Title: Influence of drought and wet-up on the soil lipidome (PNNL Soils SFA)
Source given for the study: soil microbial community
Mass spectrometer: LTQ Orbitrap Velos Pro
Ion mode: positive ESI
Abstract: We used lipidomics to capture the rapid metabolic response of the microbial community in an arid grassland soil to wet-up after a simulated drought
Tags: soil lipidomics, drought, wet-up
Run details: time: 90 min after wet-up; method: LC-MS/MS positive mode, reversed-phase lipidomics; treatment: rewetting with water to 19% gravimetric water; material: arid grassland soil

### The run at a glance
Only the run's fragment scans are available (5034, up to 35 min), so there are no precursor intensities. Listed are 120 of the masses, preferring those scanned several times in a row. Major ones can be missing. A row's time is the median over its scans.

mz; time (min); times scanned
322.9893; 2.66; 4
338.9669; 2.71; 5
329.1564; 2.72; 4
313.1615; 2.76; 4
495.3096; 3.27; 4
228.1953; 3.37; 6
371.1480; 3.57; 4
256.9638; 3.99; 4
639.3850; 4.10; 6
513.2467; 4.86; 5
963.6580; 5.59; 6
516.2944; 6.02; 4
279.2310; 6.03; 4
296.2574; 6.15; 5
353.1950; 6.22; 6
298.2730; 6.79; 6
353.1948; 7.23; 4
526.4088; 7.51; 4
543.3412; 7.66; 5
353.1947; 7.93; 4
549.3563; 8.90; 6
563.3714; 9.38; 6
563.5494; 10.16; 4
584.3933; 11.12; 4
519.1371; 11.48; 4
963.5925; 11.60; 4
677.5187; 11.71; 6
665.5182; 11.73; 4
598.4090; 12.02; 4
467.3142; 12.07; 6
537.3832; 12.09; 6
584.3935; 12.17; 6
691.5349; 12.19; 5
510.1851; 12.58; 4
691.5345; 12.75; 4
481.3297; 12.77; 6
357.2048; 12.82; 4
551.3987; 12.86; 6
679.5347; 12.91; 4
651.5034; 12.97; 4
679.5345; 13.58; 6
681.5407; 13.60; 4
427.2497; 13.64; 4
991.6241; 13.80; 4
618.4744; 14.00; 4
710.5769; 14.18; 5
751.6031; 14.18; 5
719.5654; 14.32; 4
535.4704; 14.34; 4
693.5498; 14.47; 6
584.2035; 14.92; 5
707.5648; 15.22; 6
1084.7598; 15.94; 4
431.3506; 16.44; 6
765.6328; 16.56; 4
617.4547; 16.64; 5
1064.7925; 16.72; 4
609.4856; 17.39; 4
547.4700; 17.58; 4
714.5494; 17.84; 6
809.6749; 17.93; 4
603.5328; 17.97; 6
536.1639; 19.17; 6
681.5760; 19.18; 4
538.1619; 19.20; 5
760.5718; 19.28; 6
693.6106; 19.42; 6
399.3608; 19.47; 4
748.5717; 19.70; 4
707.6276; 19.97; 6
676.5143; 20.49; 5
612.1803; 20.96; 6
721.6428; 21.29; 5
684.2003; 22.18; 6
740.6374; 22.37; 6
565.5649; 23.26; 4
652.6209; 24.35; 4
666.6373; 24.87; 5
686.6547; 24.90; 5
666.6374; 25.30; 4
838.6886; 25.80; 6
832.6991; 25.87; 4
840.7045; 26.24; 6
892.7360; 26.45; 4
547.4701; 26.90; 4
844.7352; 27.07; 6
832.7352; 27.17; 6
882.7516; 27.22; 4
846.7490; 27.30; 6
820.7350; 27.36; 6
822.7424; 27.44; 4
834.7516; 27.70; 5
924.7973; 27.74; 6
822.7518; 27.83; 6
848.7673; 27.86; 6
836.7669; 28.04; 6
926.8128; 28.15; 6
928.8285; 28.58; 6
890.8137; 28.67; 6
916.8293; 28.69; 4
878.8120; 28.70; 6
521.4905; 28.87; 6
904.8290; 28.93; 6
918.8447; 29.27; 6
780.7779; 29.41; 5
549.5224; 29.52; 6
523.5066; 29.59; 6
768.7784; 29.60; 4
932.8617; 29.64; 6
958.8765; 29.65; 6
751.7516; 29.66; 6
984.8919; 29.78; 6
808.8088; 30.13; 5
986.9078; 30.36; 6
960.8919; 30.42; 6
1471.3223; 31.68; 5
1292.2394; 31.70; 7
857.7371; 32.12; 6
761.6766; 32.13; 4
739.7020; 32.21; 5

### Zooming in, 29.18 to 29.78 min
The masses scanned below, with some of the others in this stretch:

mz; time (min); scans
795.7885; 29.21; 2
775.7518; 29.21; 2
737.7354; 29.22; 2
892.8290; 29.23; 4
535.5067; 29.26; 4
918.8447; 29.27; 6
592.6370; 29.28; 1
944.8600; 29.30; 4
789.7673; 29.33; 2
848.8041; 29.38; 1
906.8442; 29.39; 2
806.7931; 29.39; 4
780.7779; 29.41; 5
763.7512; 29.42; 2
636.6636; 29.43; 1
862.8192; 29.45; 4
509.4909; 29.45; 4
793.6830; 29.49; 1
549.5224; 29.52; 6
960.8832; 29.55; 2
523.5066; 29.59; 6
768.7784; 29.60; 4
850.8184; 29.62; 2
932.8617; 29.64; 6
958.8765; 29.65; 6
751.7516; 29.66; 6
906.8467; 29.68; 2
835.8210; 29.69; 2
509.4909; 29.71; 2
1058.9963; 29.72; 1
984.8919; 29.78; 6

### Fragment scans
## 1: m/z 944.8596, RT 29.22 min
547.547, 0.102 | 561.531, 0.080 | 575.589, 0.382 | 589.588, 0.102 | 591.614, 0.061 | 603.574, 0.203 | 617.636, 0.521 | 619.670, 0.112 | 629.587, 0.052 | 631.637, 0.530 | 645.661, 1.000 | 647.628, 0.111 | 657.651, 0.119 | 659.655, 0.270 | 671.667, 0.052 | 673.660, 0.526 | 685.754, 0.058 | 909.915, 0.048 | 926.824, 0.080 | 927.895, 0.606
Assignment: Tentative composition C60H114NO6+.

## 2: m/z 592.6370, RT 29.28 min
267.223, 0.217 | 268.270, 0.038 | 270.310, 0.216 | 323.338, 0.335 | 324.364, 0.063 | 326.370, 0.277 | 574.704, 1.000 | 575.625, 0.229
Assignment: Tentative composition C40H82NO+. A better scan would help confirm this.

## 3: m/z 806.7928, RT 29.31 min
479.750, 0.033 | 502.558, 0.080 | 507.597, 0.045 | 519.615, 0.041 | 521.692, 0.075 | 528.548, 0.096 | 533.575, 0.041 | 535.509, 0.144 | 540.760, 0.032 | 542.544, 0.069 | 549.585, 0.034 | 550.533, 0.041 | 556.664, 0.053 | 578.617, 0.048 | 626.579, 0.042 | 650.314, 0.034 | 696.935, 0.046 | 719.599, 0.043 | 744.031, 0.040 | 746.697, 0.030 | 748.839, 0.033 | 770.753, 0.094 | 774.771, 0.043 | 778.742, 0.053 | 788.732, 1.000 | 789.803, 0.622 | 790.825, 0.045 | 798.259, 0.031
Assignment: Tentative composition C52H104NO4+. A better scan would help confirm this.

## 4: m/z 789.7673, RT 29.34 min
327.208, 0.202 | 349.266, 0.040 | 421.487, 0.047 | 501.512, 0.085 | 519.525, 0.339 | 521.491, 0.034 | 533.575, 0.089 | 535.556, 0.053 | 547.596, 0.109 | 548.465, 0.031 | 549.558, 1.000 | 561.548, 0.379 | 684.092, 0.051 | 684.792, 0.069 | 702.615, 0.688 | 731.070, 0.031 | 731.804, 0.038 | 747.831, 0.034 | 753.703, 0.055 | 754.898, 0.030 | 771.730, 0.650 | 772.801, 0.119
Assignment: Tentative composition C52H101O4+. This ion alone may not settle the call.

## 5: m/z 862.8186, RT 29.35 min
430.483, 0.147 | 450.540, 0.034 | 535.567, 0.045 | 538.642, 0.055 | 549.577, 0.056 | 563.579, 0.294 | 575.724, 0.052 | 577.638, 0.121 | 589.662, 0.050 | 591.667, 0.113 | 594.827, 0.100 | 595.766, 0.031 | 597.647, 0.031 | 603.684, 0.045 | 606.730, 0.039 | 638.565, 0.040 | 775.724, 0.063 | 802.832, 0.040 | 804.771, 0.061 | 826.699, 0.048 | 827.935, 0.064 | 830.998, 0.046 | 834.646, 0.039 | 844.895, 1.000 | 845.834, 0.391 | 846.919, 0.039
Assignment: Tentative composition C55H108NO5+. A better scan would help confirm this.

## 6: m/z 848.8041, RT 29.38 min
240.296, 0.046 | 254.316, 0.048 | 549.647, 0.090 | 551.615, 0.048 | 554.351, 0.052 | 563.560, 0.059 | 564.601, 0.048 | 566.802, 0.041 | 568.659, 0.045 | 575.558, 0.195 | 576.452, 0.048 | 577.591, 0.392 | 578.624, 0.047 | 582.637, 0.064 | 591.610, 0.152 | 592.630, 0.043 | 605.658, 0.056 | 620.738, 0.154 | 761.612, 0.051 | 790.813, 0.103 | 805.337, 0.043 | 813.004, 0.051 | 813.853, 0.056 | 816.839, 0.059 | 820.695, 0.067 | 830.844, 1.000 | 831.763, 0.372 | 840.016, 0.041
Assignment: Tentative composition C54H106NO5+.

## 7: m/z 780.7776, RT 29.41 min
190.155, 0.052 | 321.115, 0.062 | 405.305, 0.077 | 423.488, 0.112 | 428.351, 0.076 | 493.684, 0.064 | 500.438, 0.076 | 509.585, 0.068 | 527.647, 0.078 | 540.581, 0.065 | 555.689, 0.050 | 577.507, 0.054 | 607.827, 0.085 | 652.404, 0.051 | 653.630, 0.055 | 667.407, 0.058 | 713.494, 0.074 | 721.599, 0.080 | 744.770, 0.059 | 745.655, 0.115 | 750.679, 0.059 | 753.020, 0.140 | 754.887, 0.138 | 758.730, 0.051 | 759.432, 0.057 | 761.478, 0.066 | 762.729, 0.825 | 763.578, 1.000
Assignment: Tentative composition C50H102NO4+. A better scan would help confirm this.

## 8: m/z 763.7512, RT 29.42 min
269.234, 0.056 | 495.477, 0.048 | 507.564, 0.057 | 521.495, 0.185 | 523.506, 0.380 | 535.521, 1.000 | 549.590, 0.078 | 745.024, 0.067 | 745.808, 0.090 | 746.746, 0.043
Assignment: Tentative composition C50H99O4+. A better scan would help confirm this.

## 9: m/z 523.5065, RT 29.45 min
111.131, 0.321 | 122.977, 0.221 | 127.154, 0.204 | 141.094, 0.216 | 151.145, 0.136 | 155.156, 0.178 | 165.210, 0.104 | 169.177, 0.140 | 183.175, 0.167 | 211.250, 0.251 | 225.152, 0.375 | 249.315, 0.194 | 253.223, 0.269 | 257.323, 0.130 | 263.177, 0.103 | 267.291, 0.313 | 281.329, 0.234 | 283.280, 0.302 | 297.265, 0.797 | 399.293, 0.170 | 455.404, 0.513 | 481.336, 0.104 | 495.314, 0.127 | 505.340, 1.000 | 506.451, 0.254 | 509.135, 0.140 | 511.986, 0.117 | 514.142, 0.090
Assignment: Tentative composition C34H67O3+. A better scan would help confirm this.

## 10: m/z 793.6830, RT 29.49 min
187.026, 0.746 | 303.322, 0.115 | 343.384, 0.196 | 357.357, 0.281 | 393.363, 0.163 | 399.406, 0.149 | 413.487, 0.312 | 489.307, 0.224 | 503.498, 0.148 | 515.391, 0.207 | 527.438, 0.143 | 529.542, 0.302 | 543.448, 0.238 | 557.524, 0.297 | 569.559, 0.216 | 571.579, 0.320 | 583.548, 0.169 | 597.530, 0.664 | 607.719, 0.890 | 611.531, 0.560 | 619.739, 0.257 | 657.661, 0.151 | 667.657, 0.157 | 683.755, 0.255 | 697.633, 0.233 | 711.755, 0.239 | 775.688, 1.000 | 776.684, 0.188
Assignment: Composition C56H89O2+; not identified further. A better scan would help confirm this. Some main peaks are unassigned, so the spectrum may be mixed.

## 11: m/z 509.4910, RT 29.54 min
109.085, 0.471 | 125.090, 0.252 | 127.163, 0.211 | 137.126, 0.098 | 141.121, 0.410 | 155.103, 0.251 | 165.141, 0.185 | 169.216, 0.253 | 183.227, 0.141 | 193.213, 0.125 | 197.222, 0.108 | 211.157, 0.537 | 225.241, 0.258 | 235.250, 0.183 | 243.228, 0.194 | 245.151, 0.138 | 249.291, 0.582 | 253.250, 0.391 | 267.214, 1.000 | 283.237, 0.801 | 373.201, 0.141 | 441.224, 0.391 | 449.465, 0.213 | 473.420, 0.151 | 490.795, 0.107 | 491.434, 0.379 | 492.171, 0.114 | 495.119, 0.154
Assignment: Tentative composition C33H65O3+. A better scan would help confirm this. Some main peaks are unassigned, so the spectrum may be mixed.

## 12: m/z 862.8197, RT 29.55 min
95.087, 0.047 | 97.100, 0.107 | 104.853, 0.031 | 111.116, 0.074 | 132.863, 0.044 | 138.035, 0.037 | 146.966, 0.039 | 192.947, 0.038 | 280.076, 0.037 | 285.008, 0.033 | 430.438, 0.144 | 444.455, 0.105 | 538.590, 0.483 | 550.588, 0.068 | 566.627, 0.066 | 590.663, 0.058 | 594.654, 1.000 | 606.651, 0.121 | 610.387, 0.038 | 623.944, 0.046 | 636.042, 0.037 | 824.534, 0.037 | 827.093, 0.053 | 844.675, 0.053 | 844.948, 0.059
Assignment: Tentative composition C55H108NO5+. Confidence 0.79.
Peak formulas, by exact mass: m/z 97.100 C7H13+; m/z 111.116 C8H15+; m/z 430.438 C30H56N+; m/z 444.455 C31H58N+; m/z 538.590 C36H76NO+; m/z 550.588 C37H76NO+; m/z 594.654 C40H84NO+; m/z 606.651 C41H84NO+

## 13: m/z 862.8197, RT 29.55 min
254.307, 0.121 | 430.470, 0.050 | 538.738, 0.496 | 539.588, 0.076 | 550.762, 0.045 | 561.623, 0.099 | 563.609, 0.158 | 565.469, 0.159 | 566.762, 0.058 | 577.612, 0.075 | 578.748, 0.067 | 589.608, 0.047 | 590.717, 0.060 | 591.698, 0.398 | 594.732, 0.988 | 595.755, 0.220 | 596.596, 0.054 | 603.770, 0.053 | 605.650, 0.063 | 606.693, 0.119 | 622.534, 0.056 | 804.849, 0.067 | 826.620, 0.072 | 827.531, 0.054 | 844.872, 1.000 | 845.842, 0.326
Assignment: Tentative composition C55H108NO5+. A better scan would help confirm this.

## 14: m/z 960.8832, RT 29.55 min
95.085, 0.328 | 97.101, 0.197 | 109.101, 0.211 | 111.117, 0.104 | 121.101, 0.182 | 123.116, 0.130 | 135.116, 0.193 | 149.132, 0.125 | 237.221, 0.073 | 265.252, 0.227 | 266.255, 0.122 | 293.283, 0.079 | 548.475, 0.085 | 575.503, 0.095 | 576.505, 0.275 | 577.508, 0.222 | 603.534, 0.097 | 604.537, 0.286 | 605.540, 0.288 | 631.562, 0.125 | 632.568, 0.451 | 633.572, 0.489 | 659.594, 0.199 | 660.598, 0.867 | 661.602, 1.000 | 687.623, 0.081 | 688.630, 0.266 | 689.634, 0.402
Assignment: Tentative composition C61H116NO6+. The selected precursor is its M+2 isotope peak.

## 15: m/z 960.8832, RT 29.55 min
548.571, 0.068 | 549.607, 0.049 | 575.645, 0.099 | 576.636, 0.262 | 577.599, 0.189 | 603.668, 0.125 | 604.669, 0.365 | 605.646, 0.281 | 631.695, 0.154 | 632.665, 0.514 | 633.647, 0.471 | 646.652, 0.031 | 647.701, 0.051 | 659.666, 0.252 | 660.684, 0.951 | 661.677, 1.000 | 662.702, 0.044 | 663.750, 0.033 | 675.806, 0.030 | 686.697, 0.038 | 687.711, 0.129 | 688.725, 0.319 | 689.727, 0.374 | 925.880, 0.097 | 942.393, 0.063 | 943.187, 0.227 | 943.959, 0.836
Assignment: Tentative composition C61H116NO6+. The selected precursor is its M+2 isotope peak.

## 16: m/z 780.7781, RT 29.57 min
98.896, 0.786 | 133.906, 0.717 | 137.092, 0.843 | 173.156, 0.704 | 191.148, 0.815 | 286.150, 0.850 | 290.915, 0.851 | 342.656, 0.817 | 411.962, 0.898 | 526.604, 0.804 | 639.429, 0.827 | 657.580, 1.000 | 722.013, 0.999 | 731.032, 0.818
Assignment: Tentative composition C50H102NO4+. A better scan would help confirm this.

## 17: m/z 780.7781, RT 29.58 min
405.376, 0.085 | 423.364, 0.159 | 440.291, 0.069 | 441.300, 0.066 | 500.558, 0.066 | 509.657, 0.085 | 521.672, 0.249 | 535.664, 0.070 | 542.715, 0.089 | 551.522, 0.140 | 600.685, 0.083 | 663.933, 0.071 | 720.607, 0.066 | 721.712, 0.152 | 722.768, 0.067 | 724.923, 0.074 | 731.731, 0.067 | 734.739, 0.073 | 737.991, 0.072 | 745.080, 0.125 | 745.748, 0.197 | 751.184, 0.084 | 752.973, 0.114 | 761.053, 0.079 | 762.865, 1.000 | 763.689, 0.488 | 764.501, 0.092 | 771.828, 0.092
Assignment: Tentative composition C50H102NO4+. A better scan would help confirm this.

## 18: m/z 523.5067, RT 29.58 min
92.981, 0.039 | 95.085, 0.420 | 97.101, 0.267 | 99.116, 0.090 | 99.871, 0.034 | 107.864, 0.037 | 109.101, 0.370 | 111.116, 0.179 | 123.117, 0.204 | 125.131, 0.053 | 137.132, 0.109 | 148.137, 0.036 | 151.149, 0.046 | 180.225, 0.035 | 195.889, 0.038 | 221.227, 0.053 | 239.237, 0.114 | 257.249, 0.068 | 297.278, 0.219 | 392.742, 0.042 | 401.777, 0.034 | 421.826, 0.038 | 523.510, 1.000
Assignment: Formula candidates: C34H67O3+ 0.79. Top candidate: [M+H]+ of C34H66O3. Under C34H67O3+: assigned product ions: 297.278 C19H37O2+, 239.237 C16H31O+, 137.132 C10H17+, 125.131 C9H17+, 123.117 C9H15+, 111.116 C8H15+, 109.101 C8H13+, 99.116 C7H15+, 97.101 C7H13+, 95.085 C7H11+.

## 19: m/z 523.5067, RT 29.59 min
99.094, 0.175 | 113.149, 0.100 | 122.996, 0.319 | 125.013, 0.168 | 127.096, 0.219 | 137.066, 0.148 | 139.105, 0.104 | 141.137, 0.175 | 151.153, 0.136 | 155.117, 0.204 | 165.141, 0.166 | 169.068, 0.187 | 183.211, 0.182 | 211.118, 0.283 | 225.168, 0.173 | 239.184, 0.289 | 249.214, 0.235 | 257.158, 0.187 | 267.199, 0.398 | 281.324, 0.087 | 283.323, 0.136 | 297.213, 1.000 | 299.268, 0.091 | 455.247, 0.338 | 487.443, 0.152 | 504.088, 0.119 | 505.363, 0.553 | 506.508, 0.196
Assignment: Tentative composition C34H67O3+. A better scan would help confirm this.

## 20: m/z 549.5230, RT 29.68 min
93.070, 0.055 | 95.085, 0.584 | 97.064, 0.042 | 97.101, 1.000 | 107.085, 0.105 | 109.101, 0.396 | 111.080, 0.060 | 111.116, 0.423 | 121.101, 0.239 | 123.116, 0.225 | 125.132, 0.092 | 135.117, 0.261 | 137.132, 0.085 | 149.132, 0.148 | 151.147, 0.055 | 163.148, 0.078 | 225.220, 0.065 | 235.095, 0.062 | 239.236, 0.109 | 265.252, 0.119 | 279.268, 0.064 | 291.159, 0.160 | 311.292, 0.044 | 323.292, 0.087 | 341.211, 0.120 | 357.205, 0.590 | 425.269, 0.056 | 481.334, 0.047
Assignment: Tentative composition C36H69O3+. Confidence 0.54.
Peak formulas, by exact mass: m/z 93.070 C7H9+; m/z 95.085 C7H11+; m/z 97.064 C6H9O+; m/z 97.101 C7H13+; m/z 107.085 C8H11+; m/z 109.101 C8H13+; m/z 111.080 C7H11O+; m/z 111.116 C8H15+; m/z 121.101 C9H13+; m/z 123.116 C9H15+; m/z 125.132 C9H17+; m/z 135.117 C10H15+; m/z 137.132 C10H17+; m/z 149.132 C11H17+; m/z 151.147 C11H19+; m/z 163.148 C12H19+; m/z 225.220 C15H29O+; m/z 239.236 C16H31O+; m/z 265.252 C18H33O+; m/z 279.268 C19H35O+; m/z 311.292 C20H39O2+; m/z 323.292 C21H39O2+

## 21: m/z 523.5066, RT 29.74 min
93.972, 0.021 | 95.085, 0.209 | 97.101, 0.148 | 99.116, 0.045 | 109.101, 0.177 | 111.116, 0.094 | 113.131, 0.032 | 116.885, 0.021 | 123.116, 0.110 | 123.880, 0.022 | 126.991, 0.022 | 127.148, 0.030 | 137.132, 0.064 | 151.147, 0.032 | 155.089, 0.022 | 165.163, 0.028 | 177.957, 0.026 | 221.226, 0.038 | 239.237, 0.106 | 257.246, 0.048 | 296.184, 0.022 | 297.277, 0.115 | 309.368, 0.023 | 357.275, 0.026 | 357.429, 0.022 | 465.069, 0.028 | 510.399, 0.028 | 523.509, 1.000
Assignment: Tentative composition C34H67O3+. A better scan would help confirm this. Confidence 0.79.
Peak formulas, by exact mass: m/z 95.085 C7H11+; m/z 97.101 C7H13+; m/z 99.116 C7H15+; m/z 109.101 C8H13+; m/z 111.116 C8H15+; m/z 113.131 C8H17+; m/z 123.116 C9H15+; m/z 127.148 C9H19+; m/z 137.132 C10H17+; m/z 151.147 C11H19+; m/z 165.163 C12H21+; m/z 221.226 C16H29+; m/z 239.237 C16H31O+; m/z 257.246 C16H33O2+; m/z 297.277 C19H37O2+; m/z 523.509 precursor

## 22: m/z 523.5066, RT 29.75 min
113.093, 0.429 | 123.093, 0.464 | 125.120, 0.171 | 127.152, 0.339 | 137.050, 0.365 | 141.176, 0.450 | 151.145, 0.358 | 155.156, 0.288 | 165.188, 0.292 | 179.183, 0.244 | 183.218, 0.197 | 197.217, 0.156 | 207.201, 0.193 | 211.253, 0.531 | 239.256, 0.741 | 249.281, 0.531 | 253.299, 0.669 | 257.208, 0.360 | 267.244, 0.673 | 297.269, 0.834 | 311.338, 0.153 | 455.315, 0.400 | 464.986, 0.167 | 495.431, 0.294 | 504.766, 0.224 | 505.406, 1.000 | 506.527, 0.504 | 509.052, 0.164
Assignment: Tentative composition C34H67O3+. A better scan would help confirm this. Some main peaks are unassigned, so the spectrum may be mixed.

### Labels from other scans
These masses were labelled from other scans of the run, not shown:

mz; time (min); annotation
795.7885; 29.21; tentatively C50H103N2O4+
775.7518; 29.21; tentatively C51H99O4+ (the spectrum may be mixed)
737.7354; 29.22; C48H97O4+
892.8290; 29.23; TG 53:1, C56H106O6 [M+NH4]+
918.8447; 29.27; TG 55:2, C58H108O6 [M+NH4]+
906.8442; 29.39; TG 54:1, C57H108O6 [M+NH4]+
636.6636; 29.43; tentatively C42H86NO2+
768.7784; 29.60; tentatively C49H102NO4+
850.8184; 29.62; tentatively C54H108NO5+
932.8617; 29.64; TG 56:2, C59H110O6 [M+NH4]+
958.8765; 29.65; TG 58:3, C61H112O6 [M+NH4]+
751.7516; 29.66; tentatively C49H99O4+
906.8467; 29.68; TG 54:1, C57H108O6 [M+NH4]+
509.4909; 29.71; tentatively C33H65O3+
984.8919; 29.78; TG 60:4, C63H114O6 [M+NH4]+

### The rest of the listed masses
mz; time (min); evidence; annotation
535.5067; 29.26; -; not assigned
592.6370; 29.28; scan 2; tentatively C40H82NO+
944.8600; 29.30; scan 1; tentatively C60H114NO6+
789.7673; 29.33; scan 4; tentatively C52H101O4+
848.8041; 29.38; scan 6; tentatively C54H106NO5+
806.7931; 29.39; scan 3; tentatively C52H104NO4+
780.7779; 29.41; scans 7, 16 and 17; tentatively C50H102NO4+
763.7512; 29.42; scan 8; tentatively C50H99O4+
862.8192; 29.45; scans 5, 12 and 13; tentatively C55H108NO5+
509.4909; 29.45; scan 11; tentatively C33H65O3+ (the spectrum may be mixed)
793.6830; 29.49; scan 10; probably C56H89O2+ (the spectrum may be mixed)
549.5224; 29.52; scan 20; tentatively C36H69O3+
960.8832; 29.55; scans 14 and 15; perhaps an isotope peak of C61H116NO6+
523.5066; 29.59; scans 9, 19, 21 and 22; tentatively C34H67O3+
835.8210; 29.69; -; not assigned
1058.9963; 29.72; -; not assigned